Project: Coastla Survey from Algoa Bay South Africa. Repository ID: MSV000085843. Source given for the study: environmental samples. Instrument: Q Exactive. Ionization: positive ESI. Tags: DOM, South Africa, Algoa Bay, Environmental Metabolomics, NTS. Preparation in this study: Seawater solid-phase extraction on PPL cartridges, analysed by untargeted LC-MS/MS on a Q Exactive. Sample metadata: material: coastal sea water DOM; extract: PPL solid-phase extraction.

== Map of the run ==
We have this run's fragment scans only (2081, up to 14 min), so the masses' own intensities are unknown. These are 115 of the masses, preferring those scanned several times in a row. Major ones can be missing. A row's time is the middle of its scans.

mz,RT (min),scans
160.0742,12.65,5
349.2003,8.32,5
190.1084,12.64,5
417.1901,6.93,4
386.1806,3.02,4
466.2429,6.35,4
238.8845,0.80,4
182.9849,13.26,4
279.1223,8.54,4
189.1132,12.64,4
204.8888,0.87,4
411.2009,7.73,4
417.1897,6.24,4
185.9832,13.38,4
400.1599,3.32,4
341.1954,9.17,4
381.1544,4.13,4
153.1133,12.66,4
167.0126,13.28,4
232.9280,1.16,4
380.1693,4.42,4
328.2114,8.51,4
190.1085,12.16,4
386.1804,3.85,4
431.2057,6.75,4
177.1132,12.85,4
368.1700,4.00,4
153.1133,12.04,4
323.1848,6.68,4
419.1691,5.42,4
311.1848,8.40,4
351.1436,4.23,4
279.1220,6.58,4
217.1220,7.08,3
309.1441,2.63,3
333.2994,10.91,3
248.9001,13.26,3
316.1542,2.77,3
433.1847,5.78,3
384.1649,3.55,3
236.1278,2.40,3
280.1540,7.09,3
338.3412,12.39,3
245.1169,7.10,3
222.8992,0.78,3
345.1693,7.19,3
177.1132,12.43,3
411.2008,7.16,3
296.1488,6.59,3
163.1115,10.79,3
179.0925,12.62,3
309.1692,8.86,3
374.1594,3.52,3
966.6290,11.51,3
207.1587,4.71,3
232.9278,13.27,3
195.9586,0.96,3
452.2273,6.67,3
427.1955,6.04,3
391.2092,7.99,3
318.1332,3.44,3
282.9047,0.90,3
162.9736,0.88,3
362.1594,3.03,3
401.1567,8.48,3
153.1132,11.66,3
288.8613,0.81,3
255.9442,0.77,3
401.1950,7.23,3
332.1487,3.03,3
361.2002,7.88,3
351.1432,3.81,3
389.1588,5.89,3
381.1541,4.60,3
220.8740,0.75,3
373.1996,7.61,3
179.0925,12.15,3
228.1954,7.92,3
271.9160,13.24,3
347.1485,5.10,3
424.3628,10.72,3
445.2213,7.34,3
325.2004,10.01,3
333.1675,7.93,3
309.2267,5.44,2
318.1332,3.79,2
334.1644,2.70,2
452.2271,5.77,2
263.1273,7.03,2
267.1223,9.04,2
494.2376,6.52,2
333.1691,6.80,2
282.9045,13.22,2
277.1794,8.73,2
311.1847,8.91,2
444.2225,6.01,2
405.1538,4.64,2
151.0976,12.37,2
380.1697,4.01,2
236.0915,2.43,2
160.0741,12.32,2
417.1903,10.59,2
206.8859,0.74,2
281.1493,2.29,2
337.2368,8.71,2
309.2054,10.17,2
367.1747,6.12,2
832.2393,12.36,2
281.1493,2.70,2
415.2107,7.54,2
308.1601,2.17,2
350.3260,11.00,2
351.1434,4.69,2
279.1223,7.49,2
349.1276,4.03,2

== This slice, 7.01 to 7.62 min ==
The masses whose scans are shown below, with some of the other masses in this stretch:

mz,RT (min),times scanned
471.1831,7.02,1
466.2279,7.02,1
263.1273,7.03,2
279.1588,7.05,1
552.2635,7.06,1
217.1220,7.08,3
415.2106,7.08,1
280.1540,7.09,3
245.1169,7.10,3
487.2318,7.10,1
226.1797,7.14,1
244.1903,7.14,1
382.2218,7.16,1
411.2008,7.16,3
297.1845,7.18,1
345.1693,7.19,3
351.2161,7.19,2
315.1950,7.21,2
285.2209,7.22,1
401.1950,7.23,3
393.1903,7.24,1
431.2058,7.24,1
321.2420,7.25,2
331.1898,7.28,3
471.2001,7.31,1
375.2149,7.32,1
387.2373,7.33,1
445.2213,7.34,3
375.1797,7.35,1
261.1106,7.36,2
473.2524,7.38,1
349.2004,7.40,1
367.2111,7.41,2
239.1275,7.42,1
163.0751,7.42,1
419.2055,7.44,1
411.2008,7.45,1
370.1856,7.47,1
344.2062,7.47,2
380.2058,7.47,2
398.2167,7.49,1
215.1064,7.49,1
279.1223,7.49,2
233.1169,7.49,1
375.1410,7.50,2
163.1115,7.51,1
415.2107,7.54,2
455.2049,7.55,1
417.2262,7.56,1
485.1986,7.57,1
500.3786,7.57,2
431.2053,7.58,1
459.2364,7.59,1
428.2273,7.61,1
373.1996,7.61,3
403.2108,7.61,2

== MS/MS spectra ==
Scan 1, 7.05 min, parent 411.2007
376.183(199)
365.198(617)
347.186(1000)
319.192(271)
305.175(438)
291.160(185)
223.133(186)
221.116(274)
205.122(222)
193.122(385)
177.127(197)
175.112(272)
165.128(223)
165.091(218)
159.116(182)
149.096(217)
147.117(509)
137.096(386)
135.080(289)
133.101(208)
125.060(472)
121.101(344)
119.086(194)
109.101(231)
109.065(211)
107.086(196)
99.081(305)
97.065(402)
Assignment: Tentative composition C21H31O8+. Estimated probability 0.82.
Peak assignments:
365.198 C20H29O6+
347.186 C20H27O5+
319.192 C19H27O4+
305.175 C18H25O4+
291.160 C17H23O4+
223.133 C13H19O3+
205.122 C13H17O2+
193.122 C12H17O2+
177.127 C12H17O+
175.112 C12H15O+
165.128 C11H17O+
165.091 C10H13O2+
159.116 C12H15+
149.096 C10H13O+
147.117 C11H15+
137.096 C9H13O+
133.101 C10H13+
125.060 C7H9O2+
121.101 C9H13+
119.086 C9H11+
109.101 C8H13+
109.065 C7H9O+
107.086 C8H11+
99.081 C6H11O+
97.065 C6H9O+

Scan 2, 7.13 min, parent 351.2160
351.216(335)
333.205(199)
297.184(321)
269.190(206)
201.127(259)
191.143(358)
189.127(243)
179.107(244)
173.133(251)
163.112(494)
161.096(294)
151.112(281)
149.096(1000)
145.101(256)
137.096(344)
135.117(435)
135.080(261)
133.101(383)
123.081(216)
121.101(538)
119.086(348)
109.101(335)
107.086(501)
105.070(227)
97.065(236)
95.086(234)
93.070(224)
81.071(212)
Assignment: C20H31O5+; most likely C20H30O5 as [M+H]+. No structure assigned. Estimated probability 0.85.
Peak assignments:
351.216 C20H31O5+ precursor
269.190 C19H25O+
201.127 C14H17O+
191.143 C13H19O+
189.127 C13H17O+
179.107 C11H15O2+
173.133 C13H17+
163.112 C11H15O+
161.096 C11H13O+
151.112 C10H15O+
149.096 C10H13O+
145.101 C11H13+
137.096 C9H13O+
135.117 C10H15+
133.101 C10H13+
123.081 C8H11O+
121.101 C9H13+
119.086 C9H11+
109.101 C8H13+
107.086 C8H11+
105.070 C8H9+
97.065 C6H9O+
95.086 C7H11+
93.070 C7H9+
81.071 C6H9+

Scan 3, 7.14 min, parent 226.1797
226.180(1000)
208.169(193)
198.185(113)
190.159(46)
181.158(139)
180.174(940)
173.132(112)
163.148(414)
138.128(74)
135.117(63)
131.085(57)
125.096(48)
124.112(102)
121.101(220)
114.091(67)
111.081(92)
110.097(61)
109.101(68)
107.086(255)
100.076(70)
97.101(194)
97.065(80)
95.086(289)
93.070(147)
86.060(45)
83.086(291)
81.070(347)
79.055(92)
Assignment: The ion is C13H24NO2+. Estimated probability 1.00.
Ranked candidates:
13-amino-13-oxotridecanoic acid, NC(=O)CCCCCCCCCCCC(=O)O as [M+H-H2O]+ (in silico) 0.09
azacyclotetradecane-2,14-dione, O=C1CCCCCCCCCCCC(=O)N1 as [M+H]+ 0.03
12-(methylamino)-12-oxododecanoic acid, CNC(=O)CCCCCCCCCCC(=O)O as [M+H-H2O]+ 0.03
not listed 0.85
Peak assignments:
226.180 C13H24NO2+ precursor
208.169 C13H22NO+
198.185 C12H24NO+
190.159 C13H20N+
181.158 C12H21O+
180.174 C12H22N+
173.132 C13H17+
163.148 C12H19+
138.128 C9H16N+
135.117 C10H15+
131.085 C10H11+
125.096 C8H13O+
124.112 C8H14N+
121.101 C9H13+
114.091 C6H12NO+
111.081 C7H11O+
110.097 C7H12N+
109.101 C8H13+
107.086 C8H11+
100.076 C5H10NO+
97.101 C7H13+
97.065 C6H9O+
95.086 C7H11+
93.070 C7H9+
86.060 C4H8NO+
83.086 C6H11+
81.070 C6H9+
79.055 C6H7+

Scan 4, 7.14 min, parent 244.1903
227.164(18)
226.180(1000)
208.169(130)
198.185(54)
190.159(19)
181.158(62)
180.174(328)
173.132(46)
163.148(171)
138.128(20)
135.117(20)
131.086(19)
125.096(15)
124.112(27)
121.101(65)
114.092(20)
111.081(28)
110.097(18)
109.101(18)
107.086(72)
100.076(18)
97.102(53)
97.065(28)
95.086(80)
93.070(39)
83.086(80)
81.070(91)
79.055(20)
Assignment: C13H26NO3+; most likely C13H25NO3 as [M+H]+. No structure assigned. Estimated probability 0.99. Likely class: Fatty Acyls.
Ranked candidates for C13H25NO3 [M+H]+:
13-amino-13-oxotridecanoic acid, NC(=O)CCCCCCCCCCCC(=O)O (in silico) 0.21
not listed 0.79
Peak assignments:
226.180 C13H24NO2+
208.169 C13H22NO+
198.185 C12H24NO+
181.158 C12H21O+
180.174 C12H22N+
173.132 C13H17+
163.148 C12H19+
121.101 C9H13+
107.086 C8H11+
97.102 C7H13+
95.086 C7H11+
83.086 C6H11+
81.070 C6H9+

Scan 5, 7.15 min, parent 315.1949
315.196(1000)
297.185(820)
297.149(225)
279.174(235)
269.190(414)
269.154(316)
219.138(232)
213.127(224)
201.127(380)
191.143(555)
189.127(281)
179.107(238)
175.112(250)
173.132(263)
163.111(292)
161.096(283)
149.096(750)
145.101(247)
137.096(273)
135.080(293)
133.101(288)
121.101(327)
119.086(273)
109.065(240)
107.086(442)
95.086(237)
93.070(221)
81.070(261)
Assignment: The ion is C20H27O3+. Estimated probability 1.00.
Peak assignments:
315.196 C20H27O3+ precursor
297.185 C20H25O2+
279.174 C20H23O+
269.190 C19H25O+
269.154 C18H21O2+
219.138 C14H19O2+
213.127 C15H17O+
201.127 C14H17O+
191.143 C13H19O+
189.127 C13H17O+
179.107 C11H15O2+
175.112 C12H15O+
173.132 C13H17+
163.111 C11H15O+
161.096 C11H13O+
149.096 C10H13O+
145.101 C11H13+
137.096 C9H13O+
133.101 C10H13+
121.101 C9H13+
119.086 C9H11+
109.065 C7H9O+
107.086 C8H11+
95.086 C7H11+
93.070 C7H9+
81.070 C6H9+

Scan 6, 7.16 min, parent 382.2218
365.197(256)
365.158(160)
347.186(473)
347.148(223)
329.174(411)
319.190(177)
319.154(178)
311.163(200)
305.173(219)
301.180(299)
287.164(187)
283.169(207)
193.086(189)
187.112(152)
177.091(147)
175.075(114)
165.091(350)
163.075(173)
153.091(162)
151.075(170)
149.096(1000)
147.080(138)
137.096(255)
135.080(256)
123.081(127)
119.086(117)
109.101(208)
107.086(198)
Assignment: C20H32NO6+; most likely C20H28O6 as [M+NH4]+. No structure assigned. Estimated probability 0.99.
Ranked candidates for C20H28O6 [M+NH4]+:
Amarolide, CC1CC(O)C(=O)C2(C)C1CC1OC(=O)CC3C(C)C(=O)C(O)C2C13C 0.12
not listed 0.88
Peak assignments:
365.197 C20H29O6+
347.186 C20H27O5+
319.190 C19H27O4+
319.154 C18H23O5+
301.180 C19H25O3+
287.164 C18H23O3+
283.169 C19H23O2+
193.086 C11H13O3+
187.112 C13H15O+
177.091 C11H13O2+
175.075 C11H11O2+
165.091 C10H13O2+
163.075 C10H11O2+
153.091 C9H13O2+
151.075 C9H11O2+
149.096 C10H13O+
147.080 C10H11O+
137.096 C9H13O+
123.081 C8H11O+
119.086 C9H11+
109.101 C8H13+
107.086 C8H11+

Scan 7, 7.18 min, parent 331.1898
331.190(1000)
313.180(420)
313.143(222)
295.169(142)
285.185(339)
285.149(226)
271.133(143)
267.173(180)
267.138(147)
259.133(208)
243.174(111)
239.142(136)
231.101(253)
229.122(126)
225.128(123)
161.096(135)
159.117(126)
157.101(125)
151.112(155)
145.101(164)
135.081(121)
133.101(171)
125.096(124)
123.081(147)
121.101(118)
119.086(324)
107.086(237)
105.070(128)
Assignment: The ion is C20H27O4+. Estimated probability 0.99.
Peak assignments:
331.190 C20H27O4+ precursor
313.180 C20H25O3+
295.169 C20H23O2+
285.185 C19H25O2+
285.149 C18H21O3+
271.133 C17H19O3+
267.138 C18H19O2+
259.133 C16H19O3+
243.174 C17H23O+
231.101 C14H15O3+
229.122 C15H17O2+
225.128 C16H17O+
161.096 C11H13O+
159.117 C12H15+
157.101 C12H13+
151.112 C10H15O+
145.101 C11H13+
133.101 C10H13+
125.096 C8H13O+
123.081 C8H11O+
121.101 C9H13+
119.086 C9H11+
107.086 C8H11+
105.070 C8H9+

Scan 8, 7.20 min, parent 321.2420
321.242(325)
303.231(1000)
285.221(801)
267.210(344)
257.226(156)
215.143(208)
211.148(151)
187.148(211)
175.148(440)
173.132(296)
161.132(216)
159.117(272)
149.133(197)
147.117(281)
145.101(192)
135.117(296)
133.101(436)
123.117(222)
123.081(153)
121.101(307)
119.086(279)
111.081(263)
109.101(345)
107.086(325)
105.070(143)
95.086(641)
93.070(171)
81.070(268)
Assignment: C20H33O3+; most likely C20H32O3 as [M+H]+. No structure assigned. Estimated probability 0.83. Likely class: Prenol lipids.
Peak assignments:
321.242 C20H33O3+ precursor
267.210 C20H27+
257.226 C19H29+
187.148 C14H19+
175.148 C13H19+
173.132 C13H17+
161.132 C12H17+
159.117 C12H15+
149.133 C11H17+
147.117 C11H15+
145.101 C11H13+
135.117 C10H15+
133.101 C10H13+
123.117 C9H15+
123.081 C8H11O+
121.101 C9H13+
119.086 C9H11+
111.081 C7H11O+
109.101 C8H13+
107.086 C8H11+
105.070 C8H9+
95.086 C7H11+
93.070 C7H9+
81.070 C6H9+

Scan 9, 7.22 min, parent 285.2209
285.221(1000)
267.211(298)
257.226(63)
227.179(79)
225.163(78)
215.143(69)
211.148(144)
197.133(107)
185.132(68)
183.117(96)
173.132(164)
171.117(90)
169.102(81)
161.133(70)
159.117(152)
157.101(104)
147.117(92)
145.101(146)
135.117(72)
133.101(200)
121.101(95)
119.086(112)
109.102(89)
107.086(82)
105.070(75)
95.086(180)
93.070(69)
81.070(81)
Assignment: The ion is C20H29O+. Estimated probability 1.00.
Peak assignments:
285.221 C20H29O+ precursor
267.211 C20H27+
227.179 C17H23+
215.143 C15H19O+
211.148 C16H19+
197.133 C15H17+
185.132 C14H17+
183.117 C14H15+
173.132 C13H17+
171.117 C13H15+
169.102 C13H13+
161.133 C12H17+
159.117 C12H15+
157.101 C12H13+
147.117 C11H15+
145.101 C11H13+
135.117 C10H15+
133.101 C10H13+
121.101 C9H13+
119.086 C9H11+
109.102 C8H13+
107.086 C8H11+
105.070 C8H9+
95.086 C7H11+
93.070 C7H9+
81.070 C6H9+

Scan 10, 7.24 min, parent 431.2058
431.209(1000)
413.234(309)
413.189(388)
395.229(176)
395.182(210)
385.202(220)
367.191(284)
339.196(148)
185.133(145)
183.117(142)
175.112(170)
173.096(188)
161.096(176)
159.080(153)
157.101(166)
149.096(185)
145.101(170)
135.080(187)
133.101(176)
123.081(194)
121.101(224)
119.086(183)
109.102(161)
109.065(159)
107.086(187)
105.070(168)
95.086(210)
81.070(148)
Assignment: C24H31O7+; most likely C24H30O7 as [M+H]+. No structure assigned. Estimated probability 0.91.
Ranked candidates for C24H30O7 [M+H]+:
Terretonin C, C=C1CC2(O)C3(C)CCC(=O)C(C)(C)C3=C(O)C(=O)C2(C)C2C(=O)OC(C)C(=O)C12C 0.42
CC1OC2OC(=O)C3(C)CC4C(C)C5=C(CC(=O)C4(C)C(C1=O)C23)C(C)(C)OC(=O)C5 (in silico) 0.05
C=C1CC2C3(C)C(=C(O)C(=O)C2(C)C2C(=O)OC(C)C(=O)C12C)C(C)(C)C(=O)CC3O (in silico) 0.03
not listed 0.50
Peak assignments:
431.209 C24H31O7+ precursor
385.202 C23H29O5+
367.191 C23H27O4+
339.196 C22H27O3+
185.133 C14H17+
183.117 C14H15+
175.112 C12H15O+
173.096 C12H13O+
161.096 C11H13O+
159.080 C11H11O+
157.101 C12H13+
149.096 C10H13O+
145.101 C11H13+
133.101 C10H13+
123.081 C8H11O+
121.101 C9H13+
119.086 C9H11+
109.102 C8H13+
109.065 C7H9O+
107.086 C8H11+
105.070 C8H9+
95.086 C7H11+
81.070 C6H9+

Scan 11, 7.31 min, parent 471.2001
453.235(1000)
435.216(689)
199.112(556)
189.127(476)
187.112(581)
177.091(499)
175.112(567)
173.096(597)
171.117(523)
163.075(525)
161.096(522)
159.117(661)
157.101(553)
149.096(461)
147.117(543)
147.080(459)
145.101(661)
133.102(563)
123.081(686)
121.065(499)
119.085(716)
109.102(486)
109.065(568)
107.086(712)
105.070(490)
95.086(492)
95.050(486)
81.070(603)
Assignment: Tentative composition C26H31O8+. Estimated probability 0.83.
Peak assignments:
199.112 C14H15O+
189.127 C13H17O+
187.112 C13H15O+
177.091 C11H13O2+
175.112 C12H15O+
173.096 C12H13O+
171.117 C13H15+
163.075 C10H11O2+
161.096 C11H13O+
159.117 C12H15+
157.101 C12H13+
149.096 C10H13O+
147.117 C11H15+
147.080 C10H11O+
145.101 C11H13+
133.102 C10H13+
123.081 C8H11O+
121.065 C8H9O+
119.085 C9H11+
109.102 C8H13+
109.065 C7H9O+
107.086 C8H11+
105.070 C8H9+
95.086 C7H11+
95.050 C6H7O+
81.070 C6H9+

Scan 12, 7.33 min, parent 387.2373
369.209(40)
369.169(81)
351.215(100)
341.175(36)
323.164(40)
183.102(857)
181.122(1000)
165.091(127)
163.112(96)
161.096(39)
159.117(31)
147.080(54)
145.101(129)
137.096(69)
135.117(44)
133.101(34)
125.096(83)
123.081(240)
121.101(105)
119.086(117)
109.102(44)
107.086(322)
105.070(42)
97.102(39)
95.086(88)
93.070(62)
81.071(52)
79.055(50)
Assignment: C20H35O7+; most likely C20H34O7 as [M+H]+. No structure assigned. Estimated probability 0.95.
Peak assignments:
183.102 C10H15O3+
181.122 C11H17O2+
165.091 C10H13O2+
163.112 C11H15O+
147.080 C10H11O+
145.101 C11H13+
137.096 C9H13O+
135.117 C10H15+
125.096 C8H13O+
123.081 C8H11O+
121.101 C9H13+
119.086 C9H11+
109.102 C8H13+
107.086 C8H11+
105.070 C8H9+
95.086 C7H11+
93.070 C7H9+
81.071 C6H9+
79.055 C6H7+

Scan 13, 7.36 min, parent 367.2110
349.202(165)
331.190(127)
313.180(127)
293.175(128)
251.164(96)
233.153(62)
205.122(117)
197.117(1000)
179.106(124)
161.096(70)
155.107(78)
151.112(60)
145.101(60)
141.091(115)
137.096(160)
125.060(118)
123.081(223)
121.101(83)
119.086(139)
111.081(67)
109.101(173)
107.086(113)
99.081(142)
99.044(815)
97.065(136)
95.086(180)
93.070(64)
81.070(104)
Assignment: The ion is C20H31O6+. Estimated probability 0.99.
Peak assignments:
349.202 C20H29O5+
331.190 C20H27O4+
313.180 C20H25O3+
293.175 C17H25O4+
205.122 C13H17O2+
197.117 C11H17O3+
179.106 C11H15O2+
161.096 C11H13O+
155.107 C9H15O2+
151.112 C10H15O+
145.101 C11H13+
141.091 C8H13O2+
137.096 C9H13O+
125.060 C7H9O2+
123.081 C8H11O+
121.101 C9H13+
119.086 C9H11+
111.081 C7H11O+
109.101 C8H13+
107.086 C8H11+
99.081 C6H11O+
99.044 C5H7O2+
97.065 C6H9O+
95.086 C7H11+
93.070 C7H9+
81.070 C6H9+

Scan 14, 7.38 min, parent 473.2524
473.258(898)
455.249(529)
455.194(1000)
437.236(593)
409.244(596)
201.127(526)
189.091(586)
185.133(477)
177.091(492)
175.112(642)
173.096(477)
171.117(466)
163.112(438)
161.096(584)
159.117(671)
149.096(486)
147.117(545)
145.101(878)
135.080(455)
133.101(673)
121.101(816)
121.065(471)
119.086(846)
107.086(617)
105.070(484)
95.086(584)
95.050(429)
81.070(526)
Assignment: The ion is C27H37O7+. Estimated probability 0.96.
Peak assignments:
473.258 C27H37O7+ precursor
201.127 C14H17O+
189.091 C12H13O2+
185.133 C14H17+
177.091 C11H13O2+
175.112 C12H15O+
173.096 C12H13O+
171.117 C13H15+
163.112 C11H15O+
161.096 C11H13O+
159.117 C12H15+
149.096 C10H13O+
147.117 C11H15+
145.101 C11H13+
133.101 C10H13+
121.101 C9H13+
121.065 C8H9O+
119.086 C9H11+
107.086 C8H11+
105.070 C8H9+
95.086 C7H11+
95.050 C6H7O+
81.070 C6H9+

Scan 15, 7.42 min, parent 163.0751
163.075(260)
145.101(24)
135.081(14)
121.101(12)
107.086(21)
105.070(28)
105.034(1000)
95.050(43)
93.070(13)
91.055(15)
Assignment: The ion is C10H11O2+. Estimated probability 1.00.
Peak assignments:
163.075 C10H11O2+ precursor
105.034 C7H5O+
95.050 C6H7O+

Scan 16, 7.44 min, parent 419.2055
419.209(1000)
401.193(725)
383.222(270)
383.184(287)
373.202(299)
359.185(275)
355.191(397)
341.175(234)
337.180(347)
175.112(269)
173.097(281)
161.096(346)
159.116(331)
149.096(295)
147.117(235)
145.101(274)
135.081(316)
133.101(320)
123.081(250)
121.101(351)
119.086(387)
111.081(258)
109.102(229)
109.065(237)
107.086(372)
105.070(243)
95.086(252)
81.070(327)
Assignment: Tentative composition C23H31O7+. Estimated probability 0.75.
Peak assignments:
419.209 C23H31O7+ precursor
373.202 C22H29O5+
355.191 C22H27O4+
341.175 C21H25O4+
337.180 C22H25O3+
175.112 C12H15O+
173.097 C12H13O+
161.096 C11H13O+
159.116 C12H15+
149.096 C10H13O+
147.117 C11H15+
145.101 C11H13+
133.101 C10H13+
123.081 C8H11O+
121.101 C9H13+
119.086 C9H11+
111.081 C7H11O+
109.102 C8H13+
109.065 C7H9O+
107.086 C8H11+
105.070 C8H9+
95.086 C7H11+
81.070 C6H9+

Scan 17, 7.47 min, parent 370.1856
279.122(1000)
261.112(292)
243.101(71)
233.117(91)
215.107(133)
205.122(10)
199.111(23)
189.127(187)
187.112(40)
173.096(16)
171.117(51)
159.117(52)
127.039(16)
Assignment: C18H28NO7+; most likely C18H24O7 as [M+NH4]+. No structure assigned. Estimated probability 0.98.
Peak assignments:
279.122 C15H19O5+
261.112 C15H17O4+
243.101 C15H15O3+
233.117 C14H17O3+
189.127 C13H17O+
171.117 C13H15+
159.117 C12H15+

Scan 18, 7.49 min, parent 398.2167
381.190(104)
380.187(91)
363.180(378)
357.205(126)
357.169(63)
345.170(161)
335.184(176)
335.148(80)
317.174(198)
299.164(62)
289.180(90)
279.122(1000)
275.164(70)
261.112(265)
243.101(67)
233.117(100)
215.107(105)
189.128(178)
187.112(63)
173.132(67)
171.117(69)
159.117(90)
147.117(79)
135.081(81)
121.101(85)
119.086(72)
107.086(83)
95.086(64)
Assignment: C20H32NO7+; most likely C20H28O7 as [M+NH4]+. No structure assigned. Estimated probability 0.98.
Peak assignments:
363.180 C20H27O6+
345.170 C20H25O5+
317.174 C19H25O4+
299.164 C19H23O3+
289.180 C18H25O3+
279.122 C15H19O5+
275.164 C17H23O3+
233.117 C14H17O3+
215.107 C14H15O2+
189.128 C13H17O+
187.112 C13H15O+
173.132 C13H17+
171.117 C13H15+
159.117 C12H15+
147.117 C11H15+
121.101 C9H13+
119.086 C9H11+
107.086 C8H11+
95.086 C7H11+

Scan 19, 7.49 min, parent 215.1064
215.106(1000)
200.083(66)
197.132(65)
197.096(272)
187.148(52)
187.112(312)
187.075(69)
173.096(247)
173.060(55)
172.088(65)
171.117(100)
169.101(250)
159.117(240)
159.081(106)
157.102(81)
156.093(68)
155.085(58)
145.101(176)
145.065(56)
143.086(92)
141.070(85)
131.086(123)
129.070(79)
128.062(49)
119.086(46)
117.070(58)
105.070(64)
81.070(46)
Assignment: The ion is C14H15O2+. Estimated probability 1.00.
Peak assignments:
215.106 C14H15O2+ precursor
200.083 C13H12O2+•
197.096 C14H13O+
187.112 C13H15O+
187.075 C12H11O2+
173.096 C12H13O+
173.060 C11H9O2+
172.088 C12H12O+•
171.117 C13H15+
169.101 C13H13+
159.117 C12H15+
159.081 C11H11O+
157.102 C12H13+
156.093 C12H12+•
155.085 C12H11+
145.101 C11H13+
145.065 C10H9O+
143.086 C11H11+
141.070 C11H9+
131.086 C10H11+
129.070 C10H9+
128.062 C10H8+•
119.086 C9H11+
117.070 C9H9+
105.070 C8H9+
81.070 C6H9+

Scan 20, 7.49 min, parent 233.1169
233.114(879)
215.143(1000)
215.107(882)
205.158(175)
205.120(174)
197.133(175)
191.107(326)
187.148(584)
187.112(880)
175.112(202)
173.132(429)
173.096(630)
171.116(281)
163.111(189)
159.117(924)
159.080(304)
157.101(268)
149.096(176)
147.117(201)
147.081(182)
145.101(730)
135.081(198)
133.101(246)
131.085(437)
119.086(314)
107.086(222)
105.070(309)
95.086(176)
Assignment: Precursor loses H2O to 215.107, CH2O2 to 187.112, C2H4O2 to 173.096, C2H2O3 to 159.117. Fragments with one fitting formula: 173.132 C13H17+, 159.117 C12H15+, 159.080 C11H11O+, 149.096 C10H13O+, 147.117 C11H15+, 145.101 C11H13+, 133.101 C10H13+, 131.085 C10H11+, 119.086 C9H11+, 107.086 C8H11+, 105.070 C8H9+, 95.086 C7H11+.

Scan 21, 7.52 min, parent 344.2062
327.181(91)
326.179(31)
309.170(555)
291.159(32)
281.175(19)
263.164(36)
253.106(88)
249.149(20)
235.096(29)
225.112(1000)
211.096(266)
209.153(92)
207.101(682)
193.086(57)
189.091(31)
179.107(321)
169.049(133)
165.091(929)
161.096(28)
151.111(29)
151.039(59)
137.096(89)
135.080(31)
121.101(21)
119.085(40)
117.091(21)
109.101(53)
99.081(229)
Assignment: C17H30NO6+; most likely C17H26O6 as [M+NH4]+. No structure assigned. Estimated probability 0.99.
Peak assignments:
327.181 C17H27O6+
309.170 C17H25O5+
225.112 C12H17O4+
211.096 C11H15O4+
209.153 C13H21O2+
179.107 C11H15O2+
169.049 C8H9O4+
165.091 C10H13O2+
151.039 C8H7O3+
137.096 C9H13O+
109.101 C8H13+
99.081 C6H11O+

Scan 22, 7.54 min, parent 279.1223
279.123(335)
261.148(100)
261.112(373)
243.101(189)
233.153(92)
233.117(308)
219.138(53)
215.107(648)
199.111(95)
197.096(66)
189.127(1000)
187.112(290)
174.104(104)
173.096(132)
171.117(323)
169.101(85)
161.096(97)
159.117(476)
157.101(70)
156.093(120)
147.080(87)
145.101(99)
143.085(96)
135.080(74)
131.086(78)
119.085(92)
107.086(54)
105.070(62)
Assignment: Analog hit: a known compound | CC1C(=O)OC2C1CCC1(C)C(=O)C(=O)C(O)C(C)C21 | [M+H]+ | delta -2.0157 | -H2. Formula C15H18O5, [M+H]+. Likely change: two fewer hydrogens (one more ring or double bond). Treat the relationship as a lead only.
Peak assignments:
279.123 C15H19O5+ precursor
261.112 C15H17O4+
243.101 C15H15O3+
233.117 C14H17O3+
215.107 C14H15O2+
199.111 C14H15O+
197.096 C14H13O+
189.127 C13H17O+
187.112 C13H15O+
174.104 C12H14O+•
173.096 C12H13O+
171.117 C13H15+
169.101 C13H13+
161.096 C11H13O+
159.117 C12H15+
157.101 C12H13+
156.093 C12H12+•
147.080 C10H11O+
145.101 C11H13+
143.085 C11H11+
131.086 C10H11+
119.085 C9H11+
107.086 C8H11+
105.070 C8H9+

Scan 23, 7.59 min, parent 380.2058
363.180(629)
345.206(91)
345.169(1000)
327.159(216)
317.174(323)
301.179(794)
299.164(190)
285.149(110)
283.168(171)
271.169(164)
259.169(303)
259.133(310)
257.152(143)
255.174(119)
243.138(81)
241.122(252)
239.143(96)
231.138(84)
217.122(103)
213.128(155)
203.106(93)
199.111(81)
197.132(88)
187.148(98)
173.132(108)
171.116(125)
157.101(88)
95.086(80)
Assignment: C20H30NO6+; most likely C20H26O6 as [M+NH4]+. No structure assigned.

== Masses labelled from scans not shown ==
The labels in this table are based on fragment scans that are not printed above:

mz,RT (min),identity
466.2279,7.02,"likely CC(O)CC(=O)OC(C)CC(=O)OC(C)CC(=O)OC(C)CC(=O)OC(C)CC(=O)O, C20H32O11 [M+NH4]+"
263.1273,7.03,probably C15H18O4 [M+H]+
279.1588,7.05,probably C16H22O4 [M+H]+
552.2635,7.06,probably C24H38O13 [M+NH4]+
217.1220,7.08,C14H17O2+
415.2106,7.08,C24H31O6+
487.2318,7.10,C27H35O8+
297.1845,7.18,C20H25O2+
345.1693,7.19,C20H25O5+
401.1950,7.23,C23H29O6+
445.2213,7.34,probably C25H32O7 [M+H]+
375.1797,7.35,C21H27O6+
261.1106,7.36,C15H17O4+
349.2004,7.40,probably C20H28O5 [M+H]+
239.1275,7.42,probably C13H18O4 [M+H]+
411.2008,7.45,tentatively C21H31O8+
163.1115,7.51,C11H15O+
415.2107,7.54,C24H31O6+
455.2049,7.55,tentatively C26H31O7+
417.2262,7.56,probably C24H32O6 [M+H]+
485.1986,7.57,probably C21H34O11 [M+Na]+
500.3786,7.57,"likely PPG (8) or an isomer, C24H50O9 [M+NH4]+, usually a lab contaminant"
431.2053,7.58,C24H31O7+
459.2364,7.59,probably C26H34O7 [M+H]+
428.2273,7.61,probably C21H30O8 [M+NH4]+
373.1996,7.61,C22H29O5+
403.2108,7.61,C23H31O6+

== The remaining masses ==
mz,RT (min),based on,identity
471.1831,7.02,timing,probably [M+Na]+ of the molecule that gives 466.2279 (C20H32O11)
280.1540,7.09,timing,probably [M+NH4]+ of the molecule that gives 263.1273 (C15H18O4)
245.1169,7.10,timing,probably [M+H-H2O]+ of the molecule that gives 263.1273 (C15H18O4)
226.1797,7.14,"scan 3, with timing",probably [M+H-H2O]+ of the molecule that gives 244.1903 (C13H25NO3)
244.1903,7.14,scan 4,probably C13H25NO3 [M+H]+
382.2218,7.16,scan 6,probably C20H28O6 [M+NH4]+
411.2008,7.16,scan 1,tentatively C21H31O8+
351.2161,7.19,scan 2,probably C20H30O5 [M+H]+
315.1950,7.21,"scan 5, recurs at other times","C20H27O3+ (perhaps background, or a peak's tail)"
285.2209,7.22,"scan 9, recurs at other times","C20H29O+ (perhaps background, or a peak's tail)"
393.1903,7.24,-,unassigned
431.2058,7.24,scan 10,probably C24H30O7 [M+H]+
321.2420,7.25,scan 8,probably C20H32O3 [M+H]+
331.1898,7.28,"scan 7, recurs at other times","C20H27O4+ (perhaps background, or a peak's tail)"
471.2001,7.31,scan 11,tentatively C26H31O8+
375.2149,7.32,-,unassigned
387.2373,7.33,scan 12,probably C20H34O7 [M+H]+
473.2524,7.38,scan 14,C27H37O7+
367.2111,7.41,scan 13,C20H31O6+
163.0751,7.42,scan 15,C10H11O2+
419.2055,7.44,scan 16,tentatively C23H31O7+
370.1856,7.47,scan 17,probably C18H24O7 [M+NH4]+
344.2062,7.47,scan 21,probably C17H26O6 [M+NH4]+
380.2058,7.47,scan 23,probably C20H26O6 [M+NH4]+
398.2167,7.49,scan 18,probably C20H28O7 [M+NH4]+
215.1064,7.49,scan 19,C14H15O2+
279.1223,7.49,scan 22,probably C15H18O5 [M+H]+
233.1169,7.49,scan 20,unassigned
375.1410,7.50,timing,probably [M+Na]+ of the molecule that gives 370.1856 (C18H24O7)

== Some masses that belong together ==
- At 7.02 min, 2 masses probably come from one molecule, likely CC(O)CC(=O)OC(C)CC(=O)OC(C)CC(=O)OC(C)CC(=O)OC(C)CC(=O)O (C20H32O11): 466.2279 [M+NH4]+ and 471.1831 [M+Na]+.
- At 7.03 min, 3 masses probably come from one molecule, C15H18O4: 263.1273 [M+H]+, 280.1540 [M+NH4]+ and 245.1169 [M+H-H2O]+.
- At 7.14 min, 2 masses probably come from one molecule, C13H25NO3: 244.1903 [M+H]+ and 226.1797 [M+H-H2O]+.
- At 7.47 min, 2 masses probably come from one molecule, C18H24O7: 370.1856 [M+NH4]+ and 375.1410 [M+Na]+.